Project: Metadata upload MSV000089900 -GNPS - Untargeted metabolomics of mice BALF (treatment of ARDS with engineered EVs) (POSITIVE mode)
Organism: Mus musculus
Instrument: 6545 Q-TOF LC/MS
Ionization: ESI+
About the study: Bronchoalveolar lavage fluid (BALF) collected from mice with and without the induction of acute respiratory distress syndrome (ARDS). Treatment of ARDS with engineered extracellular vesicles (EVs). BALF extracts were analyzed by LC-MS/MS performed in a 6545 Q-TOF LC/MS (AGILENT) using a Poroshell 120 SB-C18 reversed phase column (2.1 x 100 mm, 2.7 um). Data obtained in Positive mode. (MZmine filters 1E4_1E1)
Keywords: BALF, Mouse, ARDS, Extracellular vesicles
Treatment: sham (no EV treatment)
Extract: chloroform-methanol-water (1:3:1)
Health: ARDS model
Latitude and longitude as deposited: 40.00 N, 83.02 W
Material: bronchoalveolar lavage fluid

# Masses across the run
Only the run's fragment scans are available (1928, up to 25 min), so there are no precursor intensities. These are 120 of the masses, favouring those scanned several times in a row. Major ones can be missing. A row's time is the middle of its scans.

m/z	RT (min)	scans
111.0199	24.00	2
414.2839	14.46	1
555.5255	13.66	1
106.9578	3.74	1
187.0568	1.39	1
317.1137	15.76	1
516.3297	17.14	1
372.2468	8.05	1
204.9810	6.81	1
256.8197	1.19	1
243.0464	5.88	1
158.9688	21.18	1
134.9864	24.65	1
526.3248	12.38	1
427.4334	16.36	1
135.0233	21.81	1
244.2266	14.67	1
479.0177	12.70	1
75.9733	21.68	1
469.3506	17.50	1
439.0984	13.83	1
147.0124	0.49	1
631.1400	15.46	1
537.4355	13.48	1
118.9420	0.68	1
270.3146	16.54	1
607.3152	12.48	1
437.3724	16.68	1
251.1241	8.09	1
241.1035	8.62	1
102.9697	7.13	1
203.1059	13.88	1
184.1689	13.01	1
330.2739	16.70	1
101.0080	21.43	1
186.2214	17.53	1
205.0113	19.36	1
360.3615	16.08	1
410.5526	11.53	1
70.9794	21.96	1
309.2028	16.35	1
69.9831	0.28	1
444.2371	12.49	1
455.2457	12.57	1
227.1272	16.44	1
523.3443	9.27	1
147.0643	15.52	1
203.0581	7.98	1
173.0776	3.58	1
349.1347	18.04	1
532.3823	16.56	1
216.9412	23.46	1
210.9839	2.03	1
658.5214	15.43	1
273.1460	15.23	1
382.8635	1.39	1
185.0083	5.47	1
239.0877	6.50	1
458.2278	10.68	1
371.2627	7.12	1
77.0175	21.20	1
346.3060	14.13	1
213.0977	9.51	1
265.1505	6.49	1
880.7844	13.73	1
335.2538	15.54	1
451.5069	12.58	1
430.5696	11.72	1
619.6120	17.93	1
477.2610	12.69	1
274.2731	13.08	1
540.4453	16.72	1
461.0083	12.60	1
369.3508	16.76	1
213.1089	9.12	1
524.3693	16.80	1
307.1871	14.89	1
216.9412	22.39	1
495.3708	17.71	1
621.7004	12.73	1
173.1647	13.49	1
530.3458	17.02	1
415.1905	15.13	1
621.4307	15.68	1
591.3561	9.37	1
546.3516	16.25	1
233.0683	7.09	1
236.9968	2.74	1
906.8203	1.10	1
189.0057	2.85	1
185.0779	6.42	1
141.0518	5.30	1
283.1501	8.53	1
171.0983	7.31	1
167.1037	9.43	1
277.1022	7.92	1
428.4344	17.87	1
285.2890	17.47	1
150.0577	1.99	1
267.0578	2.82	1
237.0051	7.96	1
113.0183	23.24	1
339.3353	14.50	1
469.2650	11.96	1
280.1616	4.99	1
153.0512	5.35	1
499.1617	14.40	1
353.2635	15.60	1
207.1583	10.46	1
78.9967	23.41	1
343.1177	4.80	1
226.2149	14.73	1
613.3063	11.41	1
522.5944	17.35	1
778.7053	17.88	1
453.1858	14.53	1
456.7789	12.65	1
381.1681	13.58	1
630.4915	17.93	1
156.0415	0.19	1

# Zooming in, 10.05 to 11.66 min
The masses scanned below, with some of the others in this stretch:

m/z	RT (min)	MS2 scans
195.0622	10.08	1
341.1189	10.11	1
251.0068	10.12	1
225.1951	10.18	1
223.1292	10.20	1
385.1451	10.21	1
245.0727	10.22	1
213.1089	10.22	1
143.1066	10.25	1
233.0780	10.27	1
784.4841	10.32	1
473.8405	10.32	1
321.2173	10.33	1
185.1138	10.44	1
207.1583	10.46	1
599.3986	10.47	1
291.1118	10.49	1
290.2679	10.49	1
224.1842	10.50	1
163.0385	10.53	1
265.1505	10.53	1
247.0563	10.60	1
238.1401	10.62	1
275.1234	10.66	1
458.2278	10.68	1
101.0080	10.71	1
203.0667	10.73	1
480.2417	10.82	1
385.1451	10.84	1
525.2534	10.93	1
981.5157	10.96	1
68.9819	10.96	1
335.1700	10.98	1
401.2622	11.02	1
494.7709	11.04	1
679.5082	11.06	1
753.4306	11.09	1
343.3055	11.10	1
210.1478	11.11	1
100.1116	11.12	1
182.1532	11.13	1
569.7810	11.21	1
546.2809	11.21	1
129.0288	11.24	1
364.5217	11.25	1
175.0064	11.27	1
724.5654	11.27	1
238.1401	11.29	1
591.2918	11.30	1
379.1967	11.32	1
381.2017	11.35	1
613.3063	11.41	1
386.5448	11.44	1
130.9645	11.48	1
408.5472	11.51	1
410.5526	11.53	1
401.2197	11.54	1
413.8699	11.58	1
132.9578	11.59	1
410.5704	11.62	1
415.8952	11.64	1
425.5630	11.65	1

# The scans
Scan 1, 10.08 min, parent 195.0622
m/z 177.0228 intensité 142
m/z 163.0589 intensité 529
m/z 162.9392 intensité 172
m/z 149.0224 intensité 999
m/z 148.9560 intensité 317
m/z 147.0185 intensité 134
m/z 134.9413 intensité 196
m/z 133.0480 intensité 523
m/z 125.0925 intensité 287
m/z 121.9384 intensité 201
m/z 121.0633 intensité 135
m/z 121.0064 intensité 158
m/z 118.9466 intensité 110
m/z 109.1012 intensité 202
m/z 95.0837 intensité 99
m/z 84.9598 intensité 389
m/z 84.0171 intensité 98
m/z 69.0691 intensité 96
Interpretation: Tentative composition C8H12NaO4+. May be an in-source fragment. Some main peaks are unassigned, so the spectrum may be mixed.

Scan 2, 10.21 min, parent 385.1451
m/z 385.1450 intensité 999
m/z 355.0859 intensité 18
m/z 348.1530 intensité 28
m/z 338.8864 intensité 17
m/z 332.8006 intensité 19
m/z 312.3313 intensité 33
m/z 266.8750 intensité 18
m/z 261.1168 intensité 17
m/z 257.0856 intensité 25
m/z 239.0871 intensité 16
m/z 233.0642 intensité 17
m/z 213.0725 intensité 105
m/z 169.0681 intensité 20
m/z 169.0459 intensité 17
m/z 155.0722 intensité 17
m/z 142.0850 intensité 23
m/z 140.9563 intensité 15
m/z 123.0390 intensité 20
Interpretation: Precursor loses C6H10O4 to 239.0871.

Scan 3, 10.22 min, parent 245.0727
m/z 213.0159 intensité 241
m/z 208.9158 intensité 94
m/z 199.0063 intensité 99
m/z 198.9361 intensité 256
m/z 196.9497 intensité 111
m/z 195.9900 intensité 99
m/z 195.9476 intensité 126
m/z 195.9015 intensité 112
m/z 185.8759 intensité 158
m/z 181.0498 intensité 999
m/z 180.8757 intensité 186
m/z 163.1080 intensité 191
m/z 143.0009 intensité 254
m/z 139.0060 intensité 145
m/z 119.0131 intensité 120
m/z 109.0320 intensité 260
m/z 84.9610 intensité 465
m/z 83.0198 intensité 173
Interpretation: Precursor loses C6H10O5 to 83.0198.

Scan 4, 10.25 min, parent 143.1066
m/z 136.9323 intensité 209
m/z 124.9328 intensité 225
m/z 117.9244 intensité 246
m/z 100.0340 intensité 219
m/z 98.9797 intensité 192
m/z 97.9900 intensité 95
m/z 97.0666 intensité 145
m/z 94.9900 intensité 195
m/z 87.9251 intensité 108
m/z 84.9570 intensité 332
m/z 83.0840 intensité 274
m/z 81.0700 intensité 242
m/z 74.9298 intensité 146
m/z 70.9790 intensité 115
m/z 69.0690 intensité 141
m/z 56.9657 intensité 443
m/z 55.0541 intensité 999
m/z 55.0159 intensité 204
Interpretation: The ion is C8H15O2+. Some main peaks are unassigned, so the spectrum may be mixed.

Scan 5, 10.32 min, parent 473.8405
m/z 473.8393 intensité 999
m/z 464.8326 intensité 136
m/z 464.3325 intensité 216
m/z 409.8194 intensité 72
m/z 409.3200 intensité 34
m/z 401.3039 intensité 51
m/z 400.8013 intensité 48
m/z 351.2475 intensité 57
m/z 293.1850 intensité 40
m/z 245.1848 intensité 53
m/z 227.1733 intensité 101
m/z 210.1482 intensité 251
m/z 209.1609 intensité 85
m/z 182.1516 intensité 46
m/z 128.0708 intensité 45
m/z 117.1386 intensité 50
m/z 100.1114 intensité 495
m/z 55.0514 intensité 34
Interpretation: Unknown.

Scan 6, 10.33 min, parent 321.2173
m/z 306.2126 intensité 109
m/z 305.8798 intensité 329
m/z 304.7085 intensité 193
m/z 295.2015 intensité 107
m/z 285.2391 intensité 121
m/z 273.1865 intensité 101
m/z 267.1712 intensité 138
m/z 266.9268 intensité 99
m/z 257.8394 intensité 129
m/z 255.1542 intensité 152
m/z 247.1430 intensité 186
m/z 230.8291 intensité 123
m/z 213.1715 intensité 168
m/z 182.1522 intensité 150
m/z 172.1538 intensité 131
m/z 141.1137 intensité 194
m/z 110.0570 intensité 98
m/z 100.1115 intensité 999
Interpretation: Precursor loses HCl to 285.2391.

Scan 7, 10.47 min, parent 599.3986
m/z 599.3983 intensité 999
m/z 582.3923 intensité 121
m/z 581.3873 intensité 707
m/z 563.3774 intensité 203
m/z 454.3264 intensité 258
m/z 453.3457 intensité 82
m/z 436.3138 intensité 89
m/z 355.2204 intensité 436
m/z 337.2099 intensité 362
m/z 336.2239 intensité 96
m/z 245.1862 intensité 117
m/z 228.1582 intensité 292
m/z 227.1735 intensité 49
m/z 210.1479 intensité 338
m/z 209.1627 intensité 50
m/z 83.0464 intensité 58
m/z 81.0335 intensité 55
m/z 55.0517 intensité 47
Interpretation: C30H55N4O8+; most likely C30H54N4O8 as [M+H]+. No structure assigned.
Candidates for C30H54N4O8 [M+H]+, with the chance of each:
- O=C(O)CCCCC(=O)NCCCCCCNC(=O)CCCCC(=O)NCCCCCCNC(=O)CCCCC(=O)O (in silico): 0.10
- something else: 0.90
Annotated peaks:
- 81.0335 C5H5O+
- 209.1627 C12H21N2O+
- 210.1479 C12H20NO2+
- 227.1735 C12H23N2O2+
- 228.1582 C12H22NO3+
- 245.1862 C12H25N2O3+
- 337.2099 C18H29N2O4+
- 355.2204 C18H31N2O5+
- 436.3138 C24H42N3O4+
- 453.3457 C29H45N2O2+
- 563.3774 C30H51N4O6+
- 581.3873 C30H53N4O7+
- 599.3983 precursor

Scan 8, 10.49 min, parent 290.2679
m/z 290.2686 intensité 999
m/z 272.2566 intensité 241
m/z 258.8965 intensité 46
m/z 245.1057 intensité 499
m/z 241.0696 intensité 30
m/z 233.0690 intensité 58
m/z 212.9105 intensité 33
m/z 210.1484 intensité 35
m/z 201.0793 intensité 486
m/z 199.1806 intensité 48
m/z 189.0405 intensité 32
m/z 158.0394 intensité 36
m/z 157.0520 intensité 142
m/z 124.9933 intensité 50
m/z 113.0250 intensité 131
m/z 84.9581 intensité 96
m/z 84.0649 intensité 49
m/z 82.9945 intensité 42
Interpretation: Tentative composition C16H36NO3+. A better scan would help confirm this.

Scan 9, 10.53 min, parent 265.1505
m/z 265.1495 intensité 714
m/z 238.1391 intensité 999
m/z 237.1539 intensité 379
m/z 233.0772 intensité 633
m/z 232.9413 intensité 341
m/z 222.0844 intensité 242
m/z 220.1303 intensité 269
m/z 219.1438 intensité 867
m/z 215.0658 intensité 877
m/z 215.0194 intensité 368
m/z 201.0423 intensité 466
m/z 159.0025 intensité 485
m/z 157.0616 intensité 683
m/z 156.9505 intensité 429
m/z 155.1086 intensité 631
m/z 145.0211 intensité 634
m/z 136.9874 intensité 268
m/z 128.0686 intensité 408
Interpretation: Precursor loses HCN to 238.1391, CH2O2 to 219.1438.

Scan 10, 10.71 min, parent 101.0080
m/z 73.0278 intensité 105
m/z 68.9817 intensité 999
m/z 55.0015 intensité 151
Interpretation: Reads as inorganic or metal-containing ion.

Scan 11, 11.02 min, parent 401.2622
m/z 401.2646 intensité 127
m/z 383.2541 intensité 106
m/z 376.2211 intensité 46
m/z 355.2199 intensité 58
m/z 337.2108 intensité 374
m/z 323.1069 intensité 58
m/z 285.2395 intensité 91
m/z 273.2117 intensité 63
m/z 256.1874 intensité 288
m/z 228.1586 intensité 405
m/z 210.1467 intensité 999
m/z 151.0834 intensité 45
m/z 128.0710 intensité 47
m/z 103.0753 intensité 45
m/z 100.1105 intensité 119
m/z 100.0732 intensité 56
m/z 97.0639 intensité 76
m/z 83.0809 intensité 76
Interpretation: Candidate ion formulas, none certain: C20H37N2O6+ 0.80. The first would be C20H36N2O6 as [M+H]+. Under C20H37N2O6+: peaks explained: 383.2541 C20H35N2O5+, 355.2199 C18H31N2O5+, 337.2108 C18H29N2O4+, 285.2395 C17H33O3+, 228.1586 C12H22NO3+, 210.1467 C12H20NO2+, 103.0753 C5H11O2+, 97.0639 C6H9O+.

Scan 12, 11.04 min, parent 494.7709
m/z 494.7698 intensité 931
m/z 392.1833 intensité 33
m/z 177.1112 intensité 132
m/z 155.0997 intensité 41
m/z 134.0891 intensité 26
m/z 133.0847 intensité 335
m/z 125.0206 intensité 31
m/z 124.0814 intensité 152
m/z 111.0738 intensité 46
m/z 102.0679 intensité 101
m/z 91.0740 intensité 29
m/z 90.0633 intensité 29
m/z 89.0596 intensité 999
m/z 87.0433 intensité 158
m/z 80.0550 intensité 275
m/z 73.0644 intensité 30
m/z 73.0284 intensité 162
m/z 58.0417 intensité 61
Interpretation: No confident match or formula.

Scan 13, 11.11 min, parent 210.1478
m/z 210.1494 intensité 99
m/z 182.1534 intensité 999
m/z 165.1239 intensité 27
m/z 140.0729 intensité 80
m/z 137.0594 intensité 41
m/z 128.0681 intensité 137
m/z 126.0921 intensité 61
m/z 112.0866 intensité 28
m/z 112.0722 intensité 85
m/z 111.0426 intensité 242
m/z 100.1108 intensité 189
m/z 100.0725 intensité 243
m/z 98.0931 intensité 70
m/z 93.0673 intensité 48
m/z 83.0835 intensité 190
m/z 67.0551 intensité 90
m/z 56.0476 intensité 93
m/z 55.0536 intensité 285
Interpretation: The ion is C12H20NO2+. A better scan would help confirm this.
Annotated peaks:
- 55.0536 C4H7+
- 100.1108 C6H14N+
- 111.0426 C6H7O2+
- 137.0594 C8H9O2+
- 182.1534 C11H20NO+
- 210.1494 precursor

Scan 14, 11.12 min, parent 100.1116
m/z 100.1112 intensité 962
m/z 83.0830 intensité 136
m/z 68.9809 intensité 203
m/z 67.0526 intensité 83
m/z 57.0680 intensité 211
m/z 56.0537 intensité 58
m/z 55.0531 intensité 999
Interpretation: The ion is C6H14N+. Likely class: Organonitrogen compounds. A better scan would help confirm this.
Annotated peaks:
- 55.0531 C4H7+
- 100.1112 precursor

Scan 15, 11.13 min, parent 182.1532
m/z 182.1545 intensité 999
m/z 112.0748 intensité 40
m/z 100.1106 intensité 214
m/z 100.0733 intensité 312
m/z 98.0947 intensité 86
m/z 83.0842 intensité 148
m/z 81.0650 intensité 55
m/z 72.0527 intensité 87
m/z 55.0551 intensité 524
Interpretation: C11H20NO+; most likely C11H19NO as [M+H]+. No structure assigned.

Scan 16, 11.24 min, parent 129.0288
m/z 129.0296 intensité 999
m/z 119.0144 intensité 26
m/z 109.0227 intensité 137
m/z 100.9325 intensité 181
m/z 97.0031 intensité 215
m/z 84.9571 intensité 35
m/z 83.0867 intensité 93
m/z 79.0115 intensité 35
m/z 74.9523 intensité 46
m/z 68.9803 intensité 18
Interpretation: Reads as inorganic or metal-containing ion. A better scan would help confirm this.

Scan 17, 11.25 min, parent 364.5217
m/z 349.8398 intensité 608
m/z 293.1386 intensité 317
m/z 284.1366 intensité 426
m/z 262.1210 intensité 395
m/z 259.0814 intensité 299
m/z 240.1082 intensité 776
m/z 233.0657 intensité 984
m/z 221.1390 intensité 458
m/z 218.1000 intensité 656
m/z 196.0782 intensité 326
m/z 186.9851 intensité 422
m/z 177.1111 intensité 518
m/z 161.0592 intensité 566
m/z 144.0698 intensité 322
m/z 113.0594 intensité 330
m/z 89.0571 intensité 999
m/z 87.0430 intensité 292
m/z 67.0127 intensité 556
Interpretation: Not annotated.

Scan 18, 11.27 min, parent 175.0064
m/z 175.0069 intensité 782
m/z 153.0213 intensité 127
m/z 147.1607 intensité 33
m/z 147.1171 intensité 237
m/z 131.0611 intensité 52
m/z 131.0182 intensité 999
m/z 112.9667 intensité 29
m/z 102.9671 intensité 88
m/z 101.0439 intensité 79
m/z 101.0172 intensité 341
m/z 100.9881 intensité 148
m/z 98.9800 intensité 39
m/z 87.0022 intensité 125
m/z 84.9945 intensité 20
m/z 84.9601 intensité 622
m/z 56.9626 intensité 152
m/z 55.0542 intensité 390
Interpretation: Not annotated.

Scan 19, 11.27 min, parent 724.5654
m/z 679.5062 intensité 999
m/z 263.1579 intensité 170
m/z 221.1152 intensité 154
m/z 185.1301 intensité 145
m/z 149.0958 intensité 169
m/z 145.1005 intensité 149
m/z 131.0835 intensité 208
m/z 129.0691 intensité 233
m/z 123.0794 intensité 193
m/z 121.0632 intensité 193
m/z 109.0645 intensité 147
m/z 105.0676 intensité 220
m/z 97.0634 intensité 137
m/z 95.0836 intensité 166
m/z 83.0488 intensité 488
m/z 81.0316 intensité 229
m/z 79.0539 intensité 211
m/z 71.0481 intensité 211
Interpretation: Candidate ion formulas, none certain: C40H79NNaO8+ 0.10. Precursor loses C2H7N to 679.5062.

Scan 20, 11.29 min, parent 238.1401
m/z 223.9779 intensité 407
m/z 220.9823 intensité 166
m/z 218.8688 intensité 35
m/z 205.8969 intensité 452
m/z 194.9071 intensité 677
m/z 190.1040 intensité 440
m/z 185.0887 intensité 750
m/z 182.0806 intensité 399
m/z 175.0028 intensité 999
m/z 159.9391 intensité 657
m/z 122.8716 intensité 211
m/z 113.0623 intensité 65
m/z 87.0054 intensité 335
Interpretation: The ion is C11H21NNaO3+. This ion alone may not settle the call. Some main peaks are unassigned, so the spectrum may be mixed.

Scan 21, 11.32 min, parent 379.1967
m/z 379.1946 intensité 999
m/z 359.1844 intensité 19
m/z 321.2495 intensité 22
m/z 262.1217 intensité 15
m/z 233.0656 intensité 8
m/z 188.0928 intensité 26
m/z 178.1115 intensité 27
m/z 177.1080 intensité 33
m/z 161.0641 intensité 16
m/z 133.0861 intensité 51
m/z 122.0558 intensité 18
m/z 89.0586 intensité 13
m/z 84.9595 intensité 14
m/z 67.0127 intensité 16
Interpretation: No confident match or formula.

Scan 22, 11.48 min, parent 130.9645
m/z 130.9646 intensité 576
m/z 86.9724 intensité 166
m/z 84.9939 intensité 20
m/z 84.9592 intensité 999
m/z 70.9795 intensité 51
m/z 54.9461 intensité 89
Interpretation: Reads as inorganic or metal-containing ion.

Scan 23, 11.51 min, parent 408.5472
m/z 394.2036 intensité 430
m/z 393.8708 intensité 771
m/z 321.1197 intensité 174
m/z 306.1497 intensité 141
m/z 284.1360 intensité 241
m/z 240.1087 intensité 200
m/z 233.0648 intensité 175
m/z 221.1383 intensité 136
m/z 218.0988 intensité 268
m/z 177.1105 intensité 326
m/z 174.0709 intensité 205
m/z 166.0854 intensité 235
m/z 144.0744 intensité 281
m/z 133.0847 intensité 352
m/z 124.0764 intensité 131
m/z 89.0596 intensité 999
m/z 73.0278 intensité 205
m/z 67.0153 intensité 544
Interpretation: No confident match or formula.

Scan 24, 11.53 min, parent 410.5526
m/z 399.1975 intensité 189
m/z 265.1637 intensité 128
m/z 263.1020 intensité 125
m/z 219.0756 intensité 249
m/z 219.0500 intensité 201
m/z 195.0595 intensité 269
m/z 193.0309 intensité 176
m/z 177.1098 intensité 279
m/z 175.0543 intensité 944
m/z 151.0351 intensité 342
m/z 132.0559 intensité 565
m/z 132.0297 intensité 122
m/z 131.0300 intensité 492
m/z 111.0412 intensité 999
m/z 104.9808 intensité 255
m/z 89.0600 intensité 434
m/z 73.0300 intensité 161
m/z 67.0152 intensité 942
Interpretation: Not annotated.

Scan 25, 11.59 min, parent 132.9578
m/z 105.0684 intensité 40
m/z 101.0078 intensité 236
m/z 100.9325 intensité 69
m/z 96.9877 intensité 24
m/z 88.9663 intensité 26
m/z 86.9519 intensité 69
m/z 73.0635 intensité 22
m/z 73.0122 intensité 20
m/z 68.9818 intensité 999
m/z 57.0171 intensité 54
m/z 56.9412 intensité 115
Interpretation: Reads as inorganic or metal-containing ion.

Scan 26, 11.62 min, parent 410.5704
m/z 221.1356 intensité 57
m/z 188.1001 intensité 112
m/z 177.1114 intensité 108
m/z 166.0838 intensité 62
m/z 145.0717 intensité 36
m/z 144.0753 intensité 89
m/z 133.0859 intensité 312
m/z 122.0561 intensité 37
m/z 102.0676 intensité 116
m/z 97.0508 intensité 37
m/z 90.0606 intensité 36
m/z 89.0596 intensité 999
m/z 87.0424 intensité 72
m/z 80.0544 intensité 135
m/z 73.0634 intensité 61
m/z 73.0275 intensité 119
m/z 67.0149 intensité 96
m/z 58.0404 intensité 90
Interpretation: No confident match or formula.

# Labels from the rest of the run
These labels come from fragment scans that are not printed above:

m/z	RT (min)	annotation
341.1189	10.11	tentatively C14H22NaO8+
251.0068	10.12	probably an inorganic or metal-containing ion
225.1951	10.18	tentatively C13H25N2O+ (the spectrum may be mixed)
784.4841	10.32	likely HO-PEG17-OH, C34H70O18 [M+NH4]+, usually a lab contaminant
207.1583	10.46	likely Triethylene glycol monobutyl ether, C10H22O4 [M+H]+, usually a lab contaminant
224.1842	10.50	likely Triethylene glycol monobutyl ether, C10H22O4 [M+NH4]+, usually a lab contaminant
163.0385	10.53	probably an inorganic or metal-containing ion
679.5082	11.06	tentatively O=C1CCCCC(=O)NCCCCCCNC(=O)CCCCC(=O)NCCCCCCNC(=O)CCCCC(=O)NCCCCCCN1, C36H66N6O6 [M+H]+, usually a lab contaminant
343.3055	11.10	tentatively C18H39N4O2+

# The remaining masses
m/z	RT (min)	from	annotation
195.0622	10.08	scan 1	tentatively C8H12NaO4+ (the spectrum may be mixed)
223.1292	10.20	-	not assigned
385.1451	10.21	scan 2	not assigned
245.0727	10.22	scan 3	not assigned
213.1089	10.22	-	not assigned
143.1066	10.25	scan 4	probably C8H15O2+ (the spectrum may be mixed)
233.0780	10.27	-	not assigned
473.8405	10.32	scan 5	not assigned
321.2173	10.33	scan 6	not assigned
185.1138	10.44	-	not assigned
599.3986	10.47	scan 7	probably C30H54N4O8 [M+H]+
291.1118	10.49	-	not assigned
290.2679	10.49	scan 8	tentatively C16H36NO3+
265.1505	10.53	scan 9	not assigned
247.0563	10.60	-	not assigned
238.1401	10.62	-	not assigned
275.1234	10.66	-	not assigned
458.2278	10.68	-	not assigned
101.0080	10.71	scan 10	probably an inorganic or metal-containing ion
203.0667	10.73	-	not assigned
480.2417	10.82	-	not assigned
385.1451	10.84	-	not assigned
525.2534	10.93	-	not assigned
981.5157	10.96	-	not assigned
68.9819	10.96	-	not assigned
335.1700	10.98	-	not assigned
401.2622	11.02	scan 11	not assigned
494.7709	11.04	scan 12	not assigned
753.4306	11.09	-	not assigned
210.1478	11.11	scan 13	probably C12H20NO2+
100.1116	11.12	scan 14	probably C6H14N+
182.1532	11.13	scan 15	probably C11H19NO [M+H]+
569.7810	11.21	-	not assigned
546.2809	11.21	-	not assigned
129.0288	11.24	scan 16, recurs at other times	probably an inorganic or metal-containing ion (perhaps background, or a peak's tail)
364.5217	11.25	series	likely a PEG-type polymer or detergent, one of a series 44.026 Da apart in neutral mass
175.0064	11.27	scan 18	not assigned
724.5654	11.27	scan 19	not assigned
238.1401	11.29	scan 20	probably C11H21NNaO3+ (the spectrum may be mixed)
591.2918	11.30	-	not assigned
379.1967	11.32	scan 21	not assigned
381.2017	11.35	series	likely a PEG-type polymer or detergent, one of a series 44.026 Da apart in neutral mass
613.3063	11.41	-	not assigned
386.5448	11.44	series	likely a PEG-type polymer or detergent, one of a series 44.026 Da apart in neutral mass
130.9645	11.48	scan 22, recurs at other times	probably an inorganic or metal-containing ion (perhaps background, or a peak's tail)
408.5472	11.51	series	likely a PEG-type polymer or detergent, one of a series 44.026 Da apart in neutral mass
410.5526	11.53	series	likely a PEG-type polymer or detergent, one of a series 44.026 Da apart in neutral mass
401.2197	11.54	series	likely a PEG-type polymer or detergent, one of a series 44.026 Da apart in neutral mass
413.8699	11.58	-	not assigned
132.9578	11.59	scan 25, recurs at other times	probably an inorganic or metal-containing ion (perhaps background, or a peak's tail)
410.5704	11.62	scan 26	not assigned
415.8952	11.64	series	likely a PEG-type polymer or detergent, one of a series 44.026 Da apart in neutral mass
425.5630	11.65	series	likely a PEG-type polymer or detergent, one of a series 44.026 Da apart in neutral mass